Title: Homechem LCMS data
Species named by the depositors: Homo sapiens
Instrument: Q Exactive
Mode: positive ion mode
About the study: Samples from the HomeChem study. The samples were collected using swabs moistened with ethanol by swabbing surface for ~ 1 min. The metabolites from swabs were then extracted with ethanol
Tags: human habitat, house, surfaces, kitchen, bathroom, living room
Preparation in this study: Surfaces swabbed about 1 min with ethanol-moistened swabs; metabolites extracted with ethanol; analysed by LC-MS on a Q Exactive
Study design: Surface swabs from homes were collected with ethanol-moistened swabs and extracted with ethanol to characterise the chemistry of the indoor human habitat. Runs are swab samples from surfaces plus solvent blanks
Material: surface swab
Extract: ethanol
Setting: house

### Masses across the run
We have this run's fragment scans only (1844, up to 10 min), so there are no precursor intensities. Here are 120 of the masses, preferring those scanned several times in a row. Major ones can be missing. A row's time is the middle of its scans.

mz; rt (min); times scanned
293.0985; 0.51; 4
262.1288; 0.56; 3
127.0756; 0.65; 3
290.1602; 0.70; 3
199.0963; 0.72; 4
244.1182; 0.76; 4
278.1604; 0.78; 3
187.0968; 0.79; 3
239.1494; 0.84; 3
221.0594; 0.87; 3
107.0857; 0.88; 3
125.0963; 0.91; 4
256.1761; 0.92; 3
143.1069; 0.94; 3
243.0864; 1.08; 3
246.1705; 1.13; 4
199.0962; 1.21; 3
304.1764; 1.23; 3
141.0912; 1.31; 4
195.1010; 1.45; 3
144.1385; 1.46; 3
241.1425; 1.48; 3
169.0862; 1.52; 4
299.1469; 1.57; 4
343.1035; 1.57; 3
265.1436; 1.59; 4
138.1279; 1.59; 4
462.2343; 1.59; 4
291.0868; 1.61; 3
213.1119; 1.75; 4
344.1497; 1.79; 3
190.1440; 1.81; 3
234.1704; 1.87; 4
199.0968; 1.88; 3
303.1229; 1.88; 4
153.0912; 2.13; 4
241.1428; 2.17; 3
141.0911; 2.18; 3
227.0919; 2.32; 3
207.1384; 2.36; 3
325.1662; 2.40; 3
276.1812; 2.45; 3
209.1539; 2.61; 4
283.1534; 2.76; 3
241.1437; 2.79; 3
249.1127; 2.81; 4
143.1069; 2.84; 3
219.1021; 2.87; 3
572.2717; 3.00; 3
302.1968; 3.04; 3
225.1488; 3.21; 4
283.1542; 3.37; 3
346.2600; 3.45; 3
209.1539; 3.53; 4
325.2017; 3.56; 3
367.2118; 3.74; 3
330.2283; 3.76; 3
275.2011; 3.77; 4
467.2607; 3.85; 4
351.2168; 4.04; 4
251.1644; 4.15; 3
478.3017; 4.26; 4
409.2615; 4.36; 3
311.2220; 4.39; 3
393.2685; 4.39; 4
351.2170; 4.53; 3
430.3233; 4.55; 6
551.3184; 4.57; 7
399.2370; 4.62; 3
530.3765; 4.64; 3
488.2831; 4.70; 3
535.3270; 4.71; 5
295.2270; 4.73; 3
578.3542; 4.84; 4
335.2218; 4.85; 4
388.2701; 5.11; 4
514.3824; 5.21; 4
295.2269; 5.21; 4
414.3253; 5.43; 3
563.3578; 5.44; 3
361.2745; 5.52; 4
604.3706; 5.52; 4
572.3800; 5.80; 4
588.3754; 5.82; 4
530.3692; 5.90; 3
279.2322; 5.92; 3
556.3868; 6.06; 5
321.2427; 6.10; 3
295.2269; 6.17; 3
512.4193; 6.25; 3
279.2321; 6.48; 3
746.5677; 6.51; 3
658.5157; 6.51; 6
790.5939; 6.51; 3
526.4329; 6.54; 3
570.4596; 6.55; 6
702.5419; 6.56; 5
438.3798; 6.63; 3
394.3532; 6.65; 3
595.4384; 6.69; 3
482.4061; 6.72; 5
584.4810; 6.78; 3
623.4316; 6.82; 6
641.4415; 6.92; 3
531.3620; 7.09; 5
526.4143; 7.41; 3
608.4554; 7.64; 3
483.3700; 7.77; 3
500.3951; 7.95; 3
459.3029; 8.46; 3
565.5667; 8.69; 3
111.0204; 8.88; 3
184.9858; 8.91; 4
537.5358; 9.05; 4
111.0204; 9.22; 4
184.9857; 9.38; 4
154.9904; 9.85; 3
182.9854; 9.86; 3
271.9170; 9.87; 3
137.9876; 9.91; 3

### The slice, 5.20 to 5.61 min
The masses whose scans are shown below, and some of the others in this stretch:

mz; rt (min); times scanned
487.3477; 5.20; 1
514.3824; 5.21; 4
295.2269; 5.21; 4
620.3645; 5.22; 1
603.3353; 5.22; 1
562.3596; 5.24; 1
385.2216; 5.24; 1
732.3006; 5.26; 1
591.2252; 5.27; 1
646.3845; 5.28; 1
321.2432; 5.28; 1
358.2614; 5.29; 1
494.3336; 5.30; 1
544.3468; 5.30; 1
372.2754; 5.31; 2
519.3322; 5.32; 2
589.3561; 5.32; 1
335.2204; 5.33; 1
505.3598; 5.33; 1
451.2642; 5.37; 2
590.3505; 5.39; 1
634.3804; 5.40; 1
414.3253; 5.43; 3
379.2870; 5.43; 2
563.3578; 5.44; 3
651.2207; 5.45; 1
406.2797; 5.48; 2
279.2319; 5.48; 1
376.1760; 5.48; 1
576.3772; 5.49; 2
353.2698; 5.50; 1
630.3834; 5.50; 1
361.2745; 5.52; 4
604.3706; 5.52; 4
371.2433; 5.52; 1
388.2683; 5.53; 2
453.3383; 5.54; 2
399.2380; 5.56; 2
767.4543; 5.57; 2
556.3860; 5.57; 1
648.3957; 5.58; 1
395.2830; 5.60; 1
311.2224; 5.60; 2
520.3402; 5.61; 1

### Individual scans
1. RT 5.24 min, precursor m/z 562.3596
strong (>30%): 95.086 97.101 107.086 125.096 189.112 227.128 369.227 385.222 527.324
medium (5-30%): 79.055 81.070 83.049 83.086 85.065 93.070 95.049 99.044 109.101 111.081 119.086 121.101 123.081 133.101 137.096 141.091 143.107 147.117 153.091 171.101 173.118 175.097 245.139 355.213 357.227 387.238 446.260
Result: Best ion formula, uncertain: C28H52NO10+.
Peaks:
  79.055 = C6H7+
  81.070 = C6H9+
  83.049 = C5H7O+
  83.086 = C6H11+
  85.065 = C5H9O+
  93.070 = C7H9+
  95.049 = C6H7O+
  95.086 = C7H11+
  97.101 = C7H13+
  99.044 = C5H7O2+
  107.086 = C8H11+
  109.101 = C8H13+
  111.081 = C7H11O+
  119.086 = C9H11+
  137.096 = C9H13O+
  141.091 = C8H13O2+
  143.107 = C8H15O2+
  147.117 = C11H15+
  153.091 = C9H13O2+
  171.101 = C9H15O3+
  173.118 = C9H17O3+
  175.097 = C8H15O4+
  189.112 = C9H17O4+
  227.128 = C12H19O4+
  245.139 = C12H21O5+
  355.213 = C19H31O6+
  357.227 = C19H33O6+
  369.227 = C20H33O6+ (loss of C8H19NO4)
  385.222 = C20H33O7+ (loss of C8H19NO3)
  387.238 = C20H35O7+ (loss of C8H17NO3)
  527.324 = C28H47O9+ (loss of H2O + NH3)

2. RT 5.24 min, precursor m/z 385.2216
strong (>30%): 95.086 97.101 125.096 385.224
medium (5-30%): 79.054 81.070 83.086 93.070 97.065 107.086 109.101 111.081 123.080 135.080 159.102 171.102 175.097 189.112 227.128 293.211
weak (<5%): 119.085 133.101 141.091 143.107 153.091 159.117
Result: Best ion formula, uncertain: C18H34NaO7+. Another ion of the same compound would help confirm this. Estimated probability 0.52.
Peaks:
  79.054 = C6H7+
  81.070 = C6H9+
  83.086 = C6H11+
  93.070 = C7H9+
  95.086 = C7H11+
  97.065 = C6H9O+
  97.101 = C7H13+
  107.086 = C8H11+
  109.101 = C8H13+
  111.081 = C7H11O+
  141.091 = C8H13O2+
  159.102 = C8H15O3+
  171.102 = C9H15O3+
  175.097 = C8H15O4+
  189.112 = C9H17O4+ (loss of C9H17NaO3)
  227.128 = C12H19O4+
  293.211 = C18H29O3+
  385.224 = precursor

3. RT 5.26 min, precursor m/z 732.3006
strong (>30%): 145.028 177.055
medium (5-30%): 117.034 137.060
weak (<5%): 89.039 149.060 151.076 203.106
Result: Tentatively COc1cc(C=CC(=O)OCC(Cc2ccc(O)c(OC)c2)C(COC(=O)C=Cc2ccc(O)c(OC)c2)Cc2ccc(O)c(OC)c2)ccc1O (C40H42O12, [M+NH4]+). Estimated probability 0.65.
Chance of each structure for C40H42O12 [M+NH4]+:
  COc1cc(C=CC(=O)OCC(Cc2ccc(O)c(OC)c2)C(COC(=O)C=Cc2ccc(O)c(OC)c2)Cc2ccc(O)c(OC)c2)ccc1O (0.65)
  COc1ccc(C=CC(=O)OCC(Cc2ccc(O)c(OC)c2)C(COC(=O)C=Cc2ccc(O)c(OC)c2)Cc2ccc(O)c(OC)c2)cc1O (0.07)
  something else (0.28)
Peaks:
  117.034 = C8H5O+
  137.060 = C8H9O2+
  145.028 = C9H5O2+
  177.055 = C10H9O3+

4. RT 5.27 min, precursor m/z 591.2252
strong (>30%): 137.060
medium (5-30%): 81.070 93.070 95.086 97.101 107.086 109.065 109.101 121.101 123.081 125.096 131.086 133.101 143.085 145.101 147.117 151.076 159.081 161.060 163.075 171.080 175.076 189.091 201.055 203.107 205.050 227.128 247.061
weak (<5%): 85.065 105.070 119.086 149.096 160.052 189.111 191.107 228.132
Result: Low-mass fragments fit 147.117 C11H15+, 145.101 C11H13+, 143.085 C11H11+, 131.086 C10H11+, 109.101 C8H13+, 107.086 C8H11+, 97.101 C7H13+, 95.086 C7H11+, 93.070 C7H9+, 81.070 C6H9+. Candidate ion formulas, none certain: C33H35O10+ 0.12. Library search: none.

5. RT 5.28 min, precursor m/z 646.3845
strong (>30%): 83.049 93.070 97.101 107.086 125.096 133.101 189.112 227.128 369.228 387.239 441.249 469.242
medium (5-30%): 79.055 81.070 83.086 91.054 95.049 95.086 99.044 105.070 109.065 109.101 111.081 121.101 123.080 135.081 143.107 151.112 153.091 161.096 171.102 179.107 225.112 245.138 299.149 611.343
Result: Best ion formula, uncertain: C32H56NO12+. Another ion of the same compound would help confirm this. Estimated probability 0.61.
Peaks:
  79.055 = C6H7+
  81.070 = C6H9+
  83.049 = C5H7O+
  83.086 = C6H11+
  91.054 = C7H7+
  93.070 = C7H9+
  95.049 = C6H7O+
  95.086 = C7H11+
  97.101 = C7H13+
  99.044 = C5H7O2+
  105.070 = C8H9+
  107.086 = C8H11+
  109.065 = C7H9O+
  109.101 = C8H13+
  111.081 = C7H11O+
  143.107 = C8H15O2+
  151.112 = C10H15O+
  153.091 = C9H13O2+
  161.096 = C11H13O+
  171.102 = C9H15O3+
  179.107 = C11H15O2+
  189.112 = C9H17O4+
  225.112 = C12H17O4+
  227.128 = C12H19O4+
  245.138 = C12H21O5+
  299.149 = C15H23O6+
  369.228 = C20H33O6+
  387.239 = C20H35O7+
  441.249 = C23H37O8+
  469.242 = C24H37O9+ (loss of C8H19NO3)
  611.343 = C32H51O11+ (loss of H2O + NH3)

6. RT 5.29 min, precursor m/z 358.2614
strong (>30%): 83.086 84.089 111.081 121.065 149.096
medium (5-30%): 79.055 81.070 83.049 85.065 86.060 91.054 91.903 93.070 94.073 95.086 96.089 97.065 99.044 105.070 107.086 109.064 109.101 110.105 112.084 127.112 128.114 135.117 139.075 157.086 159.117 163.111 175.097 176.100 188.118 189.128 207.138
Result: Low-mass fragments fit 157.086 C8H13O3+, 135.117 C10H15+, 127.112 C8H15O+, 121.065 C8H9O+, 111.081 C7H11O+, 109.101 C8H13+, 107.086 C8H11+, 105.070 C8H9+, 97.065 C6H9O+, 95.086 C7H11+, 93.070 C7H9+, 91.054 C7H7+, 86.060 C4H8NO+, 85.065 C5H9O+, 83.086 C6H11+, 81.070 C6H9+, 79.055 C6H7+. No confident formula. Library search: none.

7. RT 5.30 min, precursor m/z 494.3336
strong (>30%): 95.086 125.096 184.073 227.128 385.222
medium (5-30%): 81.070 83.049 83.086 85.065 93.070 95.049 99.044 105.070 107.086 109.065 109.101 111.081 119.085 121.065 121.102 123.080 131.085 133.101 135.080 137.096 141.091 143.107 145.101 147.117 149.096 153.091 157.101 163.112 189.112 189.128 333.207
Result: Low-mass fragments fit 157.101 C12H13+, 147.117 C11H15+, 145.101 C11H13+, 143.107 C8H15O2+, 141.091 C8H13O2+, 131.085 C10H11+, 121.065 C8H9O+, 119.085 C9H11+, 111.081 C7H11O+, 109.101 C8H13+, 109.065 C7H9O+, 107.086 C8H11+, 105.070 C8H9+, 99.044 C5H7O2+, 95.086 C7H11+, 95.049 C6H7O+, 93.070 C7H9+, 85.065 C5H9O+, 83.086 C6H11+, 83.049 C5H7O+, 81.070 C6H9+. No confident formula. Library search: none.

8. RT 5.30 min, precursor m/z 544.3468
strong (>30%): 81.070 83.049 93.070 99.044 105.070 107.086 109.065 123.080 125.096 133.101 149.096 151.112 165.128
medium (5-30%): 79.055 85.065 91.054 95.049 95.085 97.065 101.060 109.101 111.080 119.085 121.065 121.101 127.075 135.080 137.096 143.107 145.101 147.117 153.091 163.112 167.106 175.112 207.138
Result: Low-mass fragments fit 165.128 C11H17O+, 151.112 C10H15O+, 147.117 C11H15+, 145.101 C11H13+, 143.107 C8H15O2+, 127.075 C7H11O2+, 121.065 C8H9O+, 119.085 C9H11+, 109.101 C8H13+, 109.065 C7H9O+, 107.086 C8H11+, 105.070 C8H9+, 101.060 C5H9O2+, 99.044 C5H7O2+, 97.065 C6H9O+, 95.085 C7H11+, 93.070 C7H9+, 91.054 C7H7+, 85.065 C5H9O+, 83.049 C5H7O+, 81.070 C6H9+, 79.055 C6H7+. Candidate ion formulas, none certain: C32H50NO4S+ 0.47; C28H50NO9+ 0.14. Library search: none. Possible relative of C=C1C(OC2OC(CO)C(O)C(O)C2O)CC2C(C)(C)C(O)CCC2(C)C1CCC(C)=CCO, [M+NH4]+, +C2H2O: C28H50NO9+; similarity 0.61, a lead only.

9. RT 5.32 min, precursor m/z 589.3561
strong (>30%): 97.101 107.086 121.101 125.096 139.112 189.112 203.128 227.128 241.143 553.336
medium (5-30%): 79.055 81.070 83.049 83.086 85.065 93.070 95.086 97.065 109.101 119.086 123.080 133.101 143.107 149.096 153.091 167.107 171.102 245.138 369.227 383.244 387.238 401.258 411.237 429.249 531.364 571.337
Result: Best ion formula, uncertain: C30H53O11+.
Peaks:
  79.055 = C6H7+
  81.070 = C6H9+
  83.049 = C5H7O+
  83.086 = C6H11+
  85.065 = C5H9O+
  93.070 = C7H9+
  95.086 = C7H11+
  97.065 = C6H9O+
  97.101 = C7H13+
  107.086 = C8H11+
  109.101 = C8H13+
  119.086 = C9H11+
  139.112 = C9H15O+
  143.107 = C8H15O2+
  153.091 = C9H13O2+
  167.107 = C10H15O2+
  171.102 = C9H15O3+
  189.112 = C9H17O4+
  203.128 = C10H19O4+
  227.128 = C12H19O4+
  241.143 = C13H21O4+
  245.138 = C12H21O5+
  369.227 = C20H33O6+
  383.244 = C21H35O6+
  387.238 = C20H35O7+
  411.237 = C22H35O7+ (loss of C8H18O4)
  429.249 = C22H37O8+ (loss of C8H16O3)
  553.336 = C30H49O9+ (loss of 2 H2O)

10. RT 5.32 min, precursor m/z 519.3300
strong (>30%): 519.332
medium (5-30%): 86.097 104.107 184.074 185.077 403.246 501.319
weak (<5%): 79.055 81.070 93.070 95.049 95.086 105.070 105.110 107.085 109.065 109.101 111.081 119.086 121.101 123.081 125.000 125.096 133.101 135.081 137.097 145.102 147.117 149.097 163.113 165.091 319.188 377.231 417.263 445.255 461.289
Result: Losses from the precursor: H2O to 501.319. Low-mass fragments fit 163.113 C11H15O+, 147.117 C11H15+, 145.102 C11H13+, 137.097 C9H13O+, 119.086 C9H11+, 111.081 C7H11O+, 109.101 C8H13+, 109.065 C7H9O+, 107.085 C8H11+, 105.070 C8H9+, 104.107 C5H14NO+, 95.086 C7H11+, 95.049 C6H7O+, 93.070 C7H9+, 86.097 C5H12N+, 81.070 C6H9+, 79.055 C6H7+. No confident formula. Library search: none.

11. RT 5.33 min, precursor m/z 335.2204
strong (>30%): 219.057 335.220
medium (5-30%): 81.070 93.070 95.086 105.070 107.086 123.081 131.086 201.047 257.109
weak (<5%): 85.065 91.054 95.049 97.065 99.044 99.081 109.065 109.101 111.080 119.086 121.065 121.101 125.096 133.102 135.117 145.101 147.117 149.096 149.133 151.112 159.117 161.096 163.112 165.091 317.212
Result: Low-mass fragments fit 159.117 C12H15+, 149.133 C11H17+, 147.117 C11H15+, 145.101 C11H13+, 135.117 C10H15+, 131.086 C10H11+, 121.065 C8H9O+, 119.086 C9H11+, 109.101 C8H13+, 107.086 C8H11+, 105.070 C8H9+, 99.081 C6H11O+, 95.086 C7H11+, 95.049 C6H7O+, 93.070 C7H9+, 91.054 C7H7+, 85.065 C5H9O+, 81.070 C6H9+. No confident formula. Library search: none.

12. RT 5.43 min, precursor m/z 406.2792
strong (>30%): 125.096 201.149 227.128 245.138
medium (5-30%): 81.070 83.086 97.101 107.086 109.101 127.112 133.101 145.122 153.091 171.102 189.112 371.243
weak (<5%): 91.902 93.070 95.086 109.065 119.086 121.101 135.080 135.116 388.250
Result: Best ion formula, uncertain: C20H40NO7+.
Peaks:
  81.070 = C6H9+
  83.086 = C6H11+
  93.070 = C7H9+
  95.086 = C7H11+
  97.101 = C7H13+
  107.086 = C8H11+
  109.101 = C8H13+
  127.112 = C8H15O+
  145.122 = C8H17O2+
  153.091 = C9H13O2+
  171.102 = C9H15O3+
  189.112 = C9H17O4+
  201.149 = C11H21O3+
  245.138 = C12H21O5+ (loss of C8H19NO2)
  371.243 = C20H35O6+ (loss of H2O + NH3)

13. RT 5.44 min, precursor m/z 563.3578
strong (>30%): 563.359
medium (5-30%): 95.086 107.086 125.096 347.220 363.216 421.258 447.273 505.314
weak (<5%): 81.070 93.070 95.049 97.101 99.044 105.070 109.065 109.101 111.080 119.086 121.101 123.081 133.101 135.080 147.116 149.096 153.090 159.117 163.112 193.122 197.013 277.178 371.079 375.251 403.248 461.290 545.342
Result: Best ion formula, uncertain: C32H51O8+. Estimated probability 0.80.
Chance of each structure for C32H50O8 [M+H]+:
  C=C1C=C(C)C(C)(O)CC(O)CC(=O)C(O)C(O)C(C)CC(C)OC(=O)C(C)=CCCC=CC2OC2CC(C)C1 (0.19)
  amphidinolide H, C=C1C=C(C)C(C)CC(O)CC(=O)C(O)C(O)C(C)CC(CO)OC(=O)C(C)=CCCC=CC2OC2CC(C)C1 (0.09)
  C=C1C=C(C)C(C)CC(O)CC(=O)C(O)C(O)C(C)CC(O)COC(=O)C(C)=CCCC=CC2OC2CC(C)C1 (0.03)
  something else (0.69)
Peaks:
  81.070 = C6H9+
  93.070 = C7H9+
  95.049 = C6H7O+
  95.086 = C7H11+
  97.101 = C7H13+
  99.044 = C5H7O2+
  105.070 = C8H9+
  107.086 = C8H11+
  109.065 = C7H9O+
  109.101 = C8H13+
  111.080 = C7H11O+
  119.086 = C9H11+
  147.116 = C11H15+
  153.090 = C9H13O2+
  159.117 = C12H15+
  163.112 = C11H15O+
  193.122 = C12H17O2+
  363.216 = C21H31O5+
  403.248 = C24H35O5+ (loss of C8H16O3)
  421.258 = C24H37O6+ (loss of C8H14O2)
  447.273 = C26H39O6+ (loss of C6H12O2)
  461.290 = C27H41O6+ (loss of C5H10O2)
  563.359 = precursor

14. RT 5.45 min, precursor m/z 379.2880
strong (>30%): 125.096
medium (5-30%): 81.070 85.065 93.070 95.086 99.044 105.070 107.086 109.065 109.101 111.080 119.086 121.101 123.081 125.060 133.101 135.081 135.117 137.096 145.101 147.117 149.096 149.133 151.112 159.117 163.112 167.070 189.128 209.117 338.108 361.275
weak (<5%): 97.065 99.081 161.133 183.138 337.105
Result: Candidate ion formulas, none certain: C20H43O4S+ 0.89. The first would be C20H42O4S as [M+H]+. Under C20H43O4S+: assigned ions: 183.138 C11H19O2+, 163.112 C11H15O+, 161.133 C12H17+, 159.117 C12H15+, 151.112 C10H15O+, 149.133 C11H17+, 147.117 C11H15+, 145.101 C11H13+, 137.096 C9H13O+, 135.117 C10H15+, 125.060 C7H9O2+, 119.086 C9H11+, 111.080 C7H11O+, 109.101 C8H13+, 109.065 C7H9O+, 107.086 C8H11+, 105.070 C8H9+, 99.081 C6H11O+, 99.044 C5H7O2+, 97.065 C6H9O+, 95.086 C7H11+, 93.070 C7H9+, 85.065 C5H9O+, 81.070 C6H9+. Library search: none.

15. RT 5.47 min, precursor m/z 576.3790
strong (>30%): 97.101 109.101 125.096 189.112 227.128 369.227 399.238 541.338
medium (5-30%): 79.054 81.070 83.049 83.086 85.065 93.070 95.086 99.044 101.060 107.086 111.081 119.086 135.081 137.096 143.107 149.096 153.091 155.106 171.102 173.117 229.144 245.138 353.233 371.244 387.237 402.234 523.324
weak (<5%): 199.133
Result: Best ion formula, uncertain: C29H54NO10+.
Peaks:
  79.054 = C6H7+
  81.070 = C6H9+
  83.049 = C5H7O+
  83.086 = C6H11+
  85.065 = C5H9O+
  93.070 = C7H9+
  95.086 = C7H11+
  97.101 = C7H13+
  99.044 = C5H7O2+
  101.060 = C5H9O2+
  107.086 = C8H11+
  109.101 = C8H13+
  111.081 = C7H11O+
  119.086 = C9H11+
  137.096 = C9H13O+
  143.107 = C8H15O2+
  153.091 = C9H13O2+
  155.106 = C9H15O2+
  171.102 = C9H15O3+
  173.117 = C9H17O3+
  189.112 = C9H17O4+
  199.133 = C11H19O3+
  227.128 = C12H19O4+
  229.144 = C12H21O4+
  245.138 = C12H21O5+
  353.233 = C20H33O5+
  369.227 = C20H33O6+
  371.244 = C20H35O6+
  387.237 = C20H35O7+ (loss of C9H19NO3)
  399.238 = C21H35O7+ (loss of C8H19NO3)
  402.234 = C16H36NO10+ (loss of C13H18)
  541.338 = C29H49O9+ (loss of H2O + NH3)

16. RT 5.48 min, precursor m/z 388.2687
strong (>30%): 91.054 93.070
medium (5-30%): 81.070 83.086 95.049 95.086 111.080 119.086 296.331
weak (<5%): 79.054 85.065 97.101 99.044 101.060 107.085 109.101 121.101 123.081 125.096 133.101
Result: Best ion formula, uncertain: C20H38NO6+. Estimated probability 0.81.
Peaks:
  79.054 = C6H7+
  81.070 = C6H9+
  83.086 = C6H11+
  91.054 = C7H7+
  93.070 = C7H9+
  95.049 = C6H7O+
  95.086 = C7H11+
  101.060 = C5H9O2+
  107.085 = C8H11+
  109.101 = C8H13+
  111.080 = C7H11O+
  119.086 = C9H11+

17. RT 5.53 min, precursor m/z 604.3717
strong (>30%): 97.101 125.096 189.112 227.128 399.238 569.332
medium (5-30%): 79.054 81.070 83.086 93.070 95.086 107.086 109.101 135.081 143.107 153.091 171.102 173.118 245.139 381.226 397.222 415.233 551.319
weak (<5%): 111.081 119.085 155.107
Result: Best ion formula, uncertain: C30H54NO11+.
Peaks:
  79.054 = C6H7+
  81.070 = C6H9+
  83.086 = C6H11+
  93.070 = C7H9+
  95.086 = C7H11+
  97.101 = C7H13+
  107.086 = C8H11+
  109.101 = C8H13+
  111.081 = C7H11O+
  143.107 = C8H15O2+
  153.091 = C9H13O2+
  155.107 = C9H15O2+
  171.102 = C9H15O3+
  173.118 = C9H17O3+
  189.112 = C9H17O4+
  227.128 = C12H19O4+
  245.139 = C12H21O5+
  381.226 = C21H33O6+
  397.222 = C21H33O7+
  399.238 = C21H35O7+
  415.233 = C21H35O8+ (loss of C9H19NO3)
  569.332 = C30H49O10+ (loss of H2O + NH3)

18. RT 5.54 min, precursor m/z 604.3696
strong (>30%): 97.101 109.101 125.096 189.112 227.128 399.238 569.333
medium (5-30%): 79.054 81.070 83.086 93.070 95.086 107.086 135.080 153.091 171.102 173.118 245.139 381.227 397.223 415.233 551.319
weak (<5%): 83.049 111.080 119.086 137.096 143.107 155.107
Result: Best ion formula, uncertain: C30H54NO11+.
Peaks:
  79.054 = C6H7+
  81.070 = C6H9+
  83.086 = C6H11+
  93.070 = C7H9+
  95.086 = C7H11+
  97.101 = C7H13+
  107.086 = C8H11+
  109.101 = C8H13+
  111.080 = C7H11O+
  119.086 = C9H11+
  143.107 = C8H15O2+
  153.091 = C9H13O2+
  155.107 = C9H15O2+
  171.102 = C9H15O3+
  173.118 = C9H17O3+
  189.112 = C9H17O4+
  227.128 = C12H19O4+
  245.139 = C12H21O5+
  381.227 = C21H33O6+
  397.223 = C21H33O7+
  399.238 = C21H35O7+
  415.233 = C21H35O8+ (loss of C9H19NO3)
  569.333 = C30H49O10+ (loss of H2O + NH3)

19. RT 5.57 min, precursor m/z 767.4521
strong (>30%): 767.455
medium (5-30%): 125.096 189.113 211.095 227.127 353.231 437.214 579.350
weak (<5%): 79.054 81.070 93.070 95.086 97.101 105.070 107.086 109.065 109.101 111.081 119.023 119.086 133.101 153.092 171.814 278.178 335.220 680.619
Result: Best ion formula, uncertain: C39H68NaO13+. A better scan would help confirm this. Estimated probability 0.63.
Peaks:
  79.054 = C6H7+
  81.070 = C6H9+
  93.070 = C7H9+
  95.086 = C7H11+
  97.101 = C7H13+
  105.070 = C8H9+
  107.086 = C8H11+
  109.065 = C7H9O+
  109.101 = C8H13+
  111.081 = C7H11O+
  119.086 = C9H11+
  153.092 = C9H13O2+
  189.113 = C9H17O4+
  211.095 = C9H16NaO4+
  227.127 = C12H19O4+
  353.231 = C18H34NaO5+
  437.214 = C21H34NaO8+
  579.350 = C30H52NaO9+ (loss of C9H16O4)
  767.455 = precursor

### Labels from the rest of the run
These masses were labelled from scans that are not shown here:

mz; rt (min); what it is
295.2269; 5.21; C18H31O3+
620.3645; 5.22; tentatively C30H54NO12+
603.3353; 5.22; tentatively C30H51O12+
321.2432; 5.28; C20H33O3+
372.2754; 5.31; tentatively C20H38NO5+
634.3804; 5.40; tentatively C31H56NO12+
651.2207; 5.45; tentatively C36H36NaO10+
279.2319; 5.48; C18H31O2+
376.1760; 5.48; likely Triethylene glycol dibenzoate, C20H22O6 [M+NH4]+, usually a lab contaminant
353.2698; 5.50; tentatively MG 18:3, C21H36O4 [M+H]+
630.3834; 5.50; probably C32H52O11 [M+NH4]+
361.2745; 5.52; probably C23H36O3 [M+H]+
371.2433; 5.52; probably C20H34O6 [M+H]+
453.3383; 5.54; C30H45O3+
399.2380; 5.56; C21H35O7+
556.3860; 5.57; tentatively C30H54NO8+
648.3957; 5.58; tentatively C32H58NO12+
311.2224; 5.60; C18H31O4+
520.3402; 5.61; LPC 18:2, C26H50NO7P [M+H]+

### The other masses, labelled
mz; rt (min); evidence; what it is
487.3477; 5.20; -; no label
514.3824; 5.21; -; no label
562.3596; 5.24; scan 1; tentatively C28H52NO10+
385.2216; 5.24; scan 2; tentatively C18H34NaO7+
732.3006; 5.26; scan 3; tentatively COc1cc(C=CC(=O)OCC(Cc2ccc(O)c(OC)c2)C(COC(=O)C=Cc2ccc(O)c(OC)c2)Cc2ccc(O)c(OC)c2)ccc1O, C40H42O12 [M+NH4]+
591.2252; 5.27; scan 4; no label
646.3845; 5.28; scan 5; tentatively C32H56NO12+
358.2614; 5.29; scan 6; no label
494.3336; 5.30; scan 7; no label
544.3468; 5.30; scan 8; no label
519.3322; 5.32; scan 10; no label
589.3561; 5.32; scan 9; tentatively C30H53O11+
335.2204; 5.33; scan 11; no label
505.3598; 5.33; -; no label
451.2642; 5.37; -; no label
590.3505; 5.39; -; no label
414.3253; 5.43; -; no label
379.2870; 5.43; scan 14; no label
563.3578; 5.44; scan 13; tentatively C32H51O8+
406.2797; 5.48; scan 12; tentatively C20H40NO7+
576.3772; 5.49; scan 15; tentatively C29H54NO10+
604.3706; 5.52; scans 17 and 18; tentatively C30H54NO11+
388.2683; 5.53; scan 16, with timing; probably [M+NH4]+ of the molecule that gives 371.2433 (C20H34O6)
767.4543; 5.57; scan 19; tentatively C39H68NaO13+
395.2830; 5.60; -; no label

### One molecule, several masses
- At 5.52 min, 2 masses probably come from one molecule, C20H34O6: 371.2433 [M+H]+ and 388.2683 [M+NH4]+.